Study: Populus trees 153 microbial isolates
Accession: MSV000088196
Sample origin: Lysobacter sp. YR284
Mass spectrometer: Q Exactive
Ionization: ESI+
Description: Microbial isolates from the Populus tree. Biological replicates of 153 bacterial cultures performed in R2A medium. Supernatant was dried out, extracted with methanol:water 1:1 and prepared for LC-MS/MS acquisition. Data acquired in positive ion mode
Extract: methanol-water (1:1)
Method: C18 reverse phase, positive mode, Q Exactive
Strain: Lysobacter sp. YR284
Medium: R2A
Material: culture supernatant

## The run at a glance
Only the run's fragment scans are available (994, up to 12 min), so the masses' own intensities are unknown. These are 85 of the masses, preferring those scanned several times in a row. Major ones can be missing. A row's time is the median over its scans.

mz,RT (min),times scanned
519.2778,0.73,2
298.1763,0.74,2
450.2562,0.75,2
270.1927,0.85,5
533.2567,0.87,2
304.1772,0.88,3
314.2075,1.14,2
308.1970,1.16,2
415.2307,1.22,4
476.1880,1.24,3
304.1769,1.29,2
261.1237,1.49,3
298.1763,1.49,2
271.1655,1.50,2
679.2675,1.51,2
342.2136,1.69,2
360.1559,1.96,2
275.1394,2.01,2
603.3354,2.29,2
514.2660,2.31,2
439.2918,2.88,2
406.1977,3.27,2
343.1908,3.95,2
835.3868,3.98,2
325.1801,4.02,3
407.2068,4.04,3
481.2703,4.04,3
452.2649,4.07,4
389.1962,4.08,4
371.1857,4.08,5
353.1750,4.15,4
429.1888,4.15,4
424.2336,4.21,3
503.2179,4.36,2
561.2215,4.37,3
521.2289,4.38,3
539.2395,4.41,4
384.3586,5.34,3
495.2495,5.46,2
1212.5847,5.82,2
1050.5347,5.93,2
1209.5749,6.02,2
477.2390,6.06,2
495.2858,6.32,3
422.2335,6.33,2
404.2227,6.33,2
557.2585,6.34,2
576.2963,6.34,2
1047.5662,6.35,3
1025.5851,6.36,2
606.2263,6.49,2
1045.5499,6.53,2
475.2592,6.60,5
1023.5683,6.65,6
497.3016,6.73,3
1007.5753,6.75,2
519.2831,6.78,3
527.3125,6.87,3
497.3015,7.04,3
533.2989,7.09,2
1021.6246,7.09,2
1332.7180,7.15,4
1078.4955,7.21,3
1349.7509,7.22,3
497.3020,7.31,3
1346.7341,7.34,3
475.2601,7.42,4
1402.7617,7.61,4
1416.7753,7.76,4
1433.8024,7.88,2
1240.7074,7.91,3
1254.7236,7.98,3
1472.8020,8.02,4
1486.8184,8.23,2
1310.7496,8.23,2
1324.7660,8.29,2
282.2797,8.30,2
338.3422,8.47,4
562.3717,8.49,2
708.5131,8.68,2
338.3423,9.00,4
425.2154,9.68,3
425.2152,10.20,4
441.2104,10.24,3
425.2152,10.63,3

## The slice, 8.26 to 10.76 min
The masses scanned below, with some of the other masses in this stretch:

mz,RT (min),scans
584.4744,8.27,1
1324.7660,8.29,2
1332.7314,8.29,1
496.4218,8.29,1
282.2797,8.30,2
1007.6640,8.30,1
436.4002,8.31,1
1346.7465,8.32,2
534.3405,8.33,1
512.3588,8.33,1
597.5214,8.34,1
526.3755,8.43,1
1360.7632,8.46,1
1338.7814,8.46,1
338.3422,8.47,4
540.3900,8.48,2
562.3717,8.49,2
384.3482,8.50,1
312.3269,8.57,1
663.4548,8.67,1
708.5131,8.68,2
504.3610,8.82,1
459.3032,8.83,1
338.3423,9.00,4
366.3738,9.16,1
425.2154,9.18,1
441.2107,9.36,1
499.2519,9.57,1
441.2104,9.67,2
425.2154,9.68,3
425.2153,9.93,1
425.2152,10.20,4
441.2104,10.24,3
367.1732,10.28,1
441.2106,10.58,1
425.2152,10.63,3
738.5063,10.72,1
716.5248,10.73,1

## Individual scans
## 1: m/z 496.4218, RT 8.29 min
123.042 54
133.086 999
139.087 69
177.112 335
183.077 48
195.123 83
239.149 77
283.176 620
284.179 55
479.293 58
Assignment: Likely formula C26H54O7 ([M+NH4]+, ion C26H58NO7+). (p = 0.91). Class: Organooxygen compounds.
Peaks:
- 195.123 C8H19O5+
- 239.149 C10H23O6+
- 283.176 C12H27O7+
Candidates for C26H54O7 [M+NH4]+, with the chance of each:
- 3,6,9,12,15,18-Hexaoxadotriacontan-1-ol, CCCCCCCCCCCCCCOCCOCCOCCOCCOCCOCCO: 0.43
- CCCCCCCCCCCCC(C)OCCOCCOCCOCCOCCOCCO (in silico): 0.07
- not listed: 0.50

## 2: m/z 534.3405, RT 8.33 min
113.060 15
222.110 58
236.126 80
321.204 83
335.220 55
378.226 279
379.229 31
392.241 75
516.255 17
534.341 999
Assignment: Likely formula C28H49NO7 ([M+Na]+, ion C28H49NNaO7+). (p = 0.96).
Peaks:
- 113.060 C6H9O2+
- 222.110 C10H17NNaO3+
- 236.126 C11H19NNaO3+
- 321.204 C17H30NaO4+
- 335.220 C18H32NaO4+
- 378.226 C19H33NNaO5+
- 392.241 C20H35NNaO5+
- 534.341 precursor

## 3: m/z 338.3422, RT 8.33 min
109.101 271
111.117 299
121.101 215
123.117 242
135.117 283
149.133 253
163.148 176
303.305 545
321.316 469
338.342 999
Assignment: C22H43NO, [M+H]+: FA 22:1 amide or an isomer (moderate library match).
Peaks:
- 109.101 C8H13+
- 111.117 C8H15+
- 121.101 C9H13+
- 123.117 C9H15+
- 135.117 C10H15+
- 149.133 C11H17+
- 163.148 C12H19+
- 303.305 C22H39+ (H2O + NH3 lost)
- 321.316 C22H41O+ (NH3 lost)
- 338.342 precursor

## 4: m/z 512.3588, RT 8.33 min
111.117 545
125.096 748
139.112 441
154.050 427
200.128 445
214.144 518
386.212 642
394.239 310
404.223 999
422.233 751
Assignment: Elutes with scan 2, and together they fit one molecule, C28H49NO7, as [M+Na]+ there and [M+H]+ here. That would make the ion C28H50NO7+.

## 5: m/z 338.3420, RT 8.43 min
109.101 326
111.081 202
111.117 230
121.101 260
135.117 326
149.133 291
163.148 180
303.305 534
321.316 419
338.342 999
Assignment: [M+H]+ of C22H43NO. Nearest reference: FA 22:1 amide; the fit is partial. (fatty acid amide).
Peaks:
- 109.101 C8H13+
- 111.117 C8H15+
- 121.101 C9H13+
- 135.117 C10H15+
- 149.133 C11H17+
- 163.148 C12H19+
- 303.305 C22H39+ (H2O + NH3 lost)
- 321.316 C22H41O+ (NH3 lost)
- 338.342 precursor

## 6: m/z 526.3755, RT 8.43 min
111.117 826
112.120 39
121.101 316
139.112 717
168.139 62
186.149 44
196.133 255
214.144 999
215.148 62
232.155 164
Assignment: Ion formula probably C29H52NO7+. This ion alone may not settle the call. (p = 0.89).
Peaks:
- 111.117 C8H15+
- 121.101 C9H13+
- 139.112 C9H15O+
- 168.139 C10H18NO+
- 186.149 C10H20NO2+
- 196.133 C11H18NO2+
- 214.144 C11H20NO3+
- 232.155 C11H22NO4+

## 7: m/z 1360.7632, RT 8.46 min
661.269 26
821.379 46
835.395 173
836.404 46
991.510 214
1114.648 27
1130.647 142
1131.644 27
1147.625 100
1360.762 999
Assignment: No confident formula. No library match.

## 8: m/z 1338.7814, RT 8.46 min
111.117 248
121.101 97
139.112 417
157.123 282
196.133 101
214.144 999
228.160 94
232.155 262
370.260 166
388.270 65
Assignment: Small ions: 157.123 C9H17O2+, 139.112 C9H15O+, 121.101 C9H13+, 111.117 C8H15+. No confident formula. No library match.

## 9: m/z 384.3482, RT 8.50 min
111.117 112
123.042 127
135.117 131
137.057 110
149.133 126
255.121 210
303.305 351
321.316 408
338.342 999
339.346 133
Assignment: Likely formula C23H45NO3 ([M+H]+, ion C23H46NO3+). (p = 0.98).
Peaks:
- 111.117 C8H15+
- 135.117 C10H15+
- 149.133 C11H17+
- 303.305 C22H39+
- 321.316 C22H41O+ (CH5NO2 lost)
- 338.342 C22H44NO+ (CH2O2 lost)

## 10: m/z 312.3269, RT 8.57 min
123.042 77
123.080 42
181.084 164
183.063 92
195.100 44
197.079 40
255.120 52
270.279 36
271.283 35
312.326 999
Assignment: Precursor loses C3H6 to 270.279. No confident formula. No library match.

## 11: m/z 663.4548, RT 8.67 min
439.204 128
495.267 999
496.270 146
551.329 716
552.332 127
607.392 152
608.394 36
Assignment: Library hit: Tris(2,4-di-tert-butylphenyl)phosphate; C42H63O4P; [M+H]+; CC(C)(C)c1ccc(OP(=O)(Oc2ccc(C(C)(C)C)cc2C(C)(C)C)Oc2ccc(C(C)(C)C)cc2C(C)(C)C)c(C(C)(C)C)c1. Belongs to Organic acids and derivatives > Organic phosphoric acids and derivatives.
Peaks:
- 439.204 C26H32O4P+
- 495.267 C30H40O4P+
- 551.329 C34H48O4P+
- 607.392 C38H56O4P+ (C4H8 lost)

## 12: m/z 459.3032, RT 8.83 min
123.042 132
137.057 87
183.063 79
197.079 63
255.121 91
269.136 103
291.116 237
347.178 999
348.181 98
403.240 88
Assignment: Likely formula C28H43O3P ([M+H]+, ion C28H44O3P+). (p = 0.90). Class: Benzene and substituted derivatives.
Peaks:
- 291.116 C16H20O3P+
- 347.178 C20H28O3P+
- 403.240 C24H36O3P+ (C4H8 lost)
Candidates for C28H43O3P [M+H]+, with the chance of each:
- bis(2,4-ditert-butylphenyl) hydrogen phosphite, CC(C)(C)c1ccc(OP(O)Oc2ccc(C(C)(C)C)cc2C(C)(C)C)c(C(C)(C)C)c1: 0.47
- bis(3,4-ditert-butylphenyl) hydrogen phosphite, CC(C)(C)c1ccc(OP(O)Oc2ccc(C(C)(C)C)c(C(C)(C)C)c2)cc1C(C)(C)C: 0.04
- bis(2,6-ditert-butylphenyl) hydrogen phosphite, CC(C)(C)c1cccc(C(C)(C)C)c1OP(O)Oc1c(C(C)(C)C)cccc1C(C)(C)C: 0.04
- not listed: 0.45

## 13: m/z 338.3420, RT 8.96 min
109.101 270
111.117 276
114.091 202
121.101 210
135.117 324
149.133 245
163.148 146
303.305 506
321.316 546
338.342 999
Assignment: Lipid FA 22:1 amide (C22H43NO, [M+H]+), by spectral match. Compound class: fatty acid amide.
Peaks:
- 109.101 C8H13+
- 111.117 C8H15+
- 114.091 C6H12NO+
- 121.101 C9H13+
- 135.117 C10H15+
- 149.133 C11H17+
- 163.148 C12H19+
- 303.305 C22H39+ (H2O + NH3 lost)
- 321.316 C22H41O+ (NH3 lost)
- 338.342 precursor

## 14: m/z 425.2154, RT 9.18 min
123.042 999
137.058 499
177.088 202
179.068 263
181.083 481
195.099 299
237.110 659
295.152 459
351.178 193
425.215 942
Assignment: Likely formula C20H34O8 ([M+Na]+, ion C20H34NaO8+). (p = 0.91).
Peaks:
- 123.042 C5H8NaO2+
- 137.058 C6H10NaO2+
- 177.088 C9H14NaO2+
- 179.068 C8H12NaO3+
- 181.083 C8H14NaO3+
- 195.099 C9H16NaO3+
- 237.110 C11H18NaO4+
- 295.152 C14H24NaO5+
- 351.178 C17H28NaO6+ (C3H6O2 lost)
- 425.215 precursor

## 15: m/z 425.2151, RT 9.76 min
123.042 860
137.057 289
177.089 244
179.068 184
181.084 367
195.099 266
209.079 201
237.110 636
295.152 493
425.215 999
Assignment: Likely formula C20H34O8 ([M+Na]+, ion C20H34NaO8+). (p = 0.91).
Peaks:
- 123.042 C5H8NaO2+
- 137.057 C6H10NaO2+
- 177.089 C9H14NaO2+
- 179.068 C8H12NaO3+
- 181.084 C8H14NaO3+
- 195.099 C9H16NaO3+
- 209.079 C9H14NaO4+
- 237.110 C11H18NaO4+
- 295.152 C14H24NaO5+
- 425.215 precursor

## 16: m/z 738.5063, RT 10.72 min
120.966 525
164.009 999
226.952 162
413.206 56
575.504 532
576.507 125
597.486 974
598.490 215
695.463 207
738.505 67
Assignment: Likely formula C39H74NO8P ([M+Na]+, ion C39H74NNaO8P+). (p = 0.93). Class: Glycerophospholipids.
Peaks:
- 164.009 C2H8NNaO4P+
- 413.206 C19H35NaO6P+
- 575.504 C37H67O4+
- 695.463 C37H69NaO8P+ (C2H5N lost)
- 738.505 precursor

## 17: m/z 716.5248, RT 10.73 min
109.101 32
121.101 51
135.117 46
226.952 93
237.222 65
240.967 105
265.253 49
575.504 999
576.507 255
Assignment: Comes out with scan 16, and the two masses fit one molecule, C39H74NO8P, as [M+Na]+ there and [M+H]+ here. Level 3: PE 34:2 | C39H74NO8P | [M+H]+.
Peaks:
- 121.101 C9H13+
- 135.117 C10H15+
- 237.222 C16H29O+
- 265.253 C18H33O+
- 575.504 C37H67O4+

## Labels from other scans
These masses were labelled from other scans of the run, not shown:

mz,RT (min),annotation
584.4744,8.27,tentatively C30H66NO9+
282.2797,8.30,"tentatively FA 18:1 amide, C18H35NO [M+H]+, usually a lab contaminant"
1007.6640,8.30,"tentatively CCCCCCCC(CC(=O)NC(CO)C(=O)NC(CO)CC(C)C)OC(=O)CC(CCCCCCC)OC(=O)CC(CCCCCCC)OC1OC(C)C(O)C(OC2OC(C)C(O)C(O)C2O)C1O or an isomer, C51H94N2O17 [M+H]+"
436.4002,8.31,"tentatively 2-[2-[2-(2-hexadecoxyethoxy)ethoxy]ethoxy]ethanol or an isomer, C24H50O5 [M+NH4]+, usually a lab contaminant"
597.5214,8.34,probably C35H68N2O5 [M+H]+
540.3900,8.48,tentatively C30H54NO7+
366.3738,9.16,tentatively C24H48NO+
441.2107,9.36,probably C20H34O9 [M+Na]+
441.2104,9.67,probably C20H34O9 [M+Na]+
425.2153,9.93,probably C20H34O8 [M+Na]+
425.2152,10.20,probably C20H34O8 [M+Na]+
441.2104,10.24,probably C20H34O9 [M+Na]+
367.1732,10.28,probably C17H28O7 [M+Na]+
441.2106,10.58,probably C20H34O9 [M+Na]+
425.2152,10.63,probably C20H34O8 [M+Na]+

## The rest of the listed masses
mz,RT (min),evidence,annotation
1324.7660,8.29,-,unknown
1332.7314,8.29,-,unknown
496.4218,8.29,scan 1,probably C26H54O7 [M+NH4]+
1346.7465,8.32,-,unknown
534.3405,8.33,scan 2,probably C28H49NO7 [M+Na]+
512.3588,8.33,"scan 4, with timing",probably [M+H]+ of the molecule that gives 534.3405 (C28H49NO7)
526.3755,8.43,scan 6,tentatively C29H52NO7+
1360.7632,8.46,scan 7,unknown
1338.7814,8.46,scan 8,unknown
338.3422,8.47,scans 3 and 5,"tentatively FA 22:1 amide or an isomer, C22H43NO [M+H]+, usually a lab contaminant"
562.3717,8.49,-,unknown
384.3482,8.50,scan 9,probably C23H45NO3 [M+H]+
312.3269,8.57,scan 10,unknown
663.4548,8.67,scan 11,"putatively Tris(2,4-di-tert-butylphenyl)phosphate, C42H63O4P [M+H]+, usually a lab contaminant"
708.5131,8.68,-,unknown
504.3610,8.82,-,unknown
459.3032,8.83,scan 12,probably C28H43O3P [M+H]+
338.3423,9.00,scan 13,"putatively FA 22:1 amide, C22H43NO [M+H]+, usually a lab contaminant"
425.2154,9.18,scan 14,probably C20H34O8 [M+Na]+
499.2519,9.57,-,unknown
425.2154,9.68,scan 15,probably C20H34O8 [M+Na]+
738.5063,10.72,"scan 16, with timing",probably [M+Na]+ of the molecule that gives 716.5248 (PE 34:2)
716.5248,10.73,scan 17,"PE 34:2, C39H74NO8P [M+H]+"

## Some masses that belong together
- At 8.33 min, 2 masses probably come from one molecule, C28H49NO7: 534.3405 [M+Na]+ and 512.3588 [M+H]+.
- At 10.73 min, 2 masses probably come from one molecule, PE 34:2 (C39H74NO8P): 716.5248 [M+H]+ and 738.5063 [M+Na]+.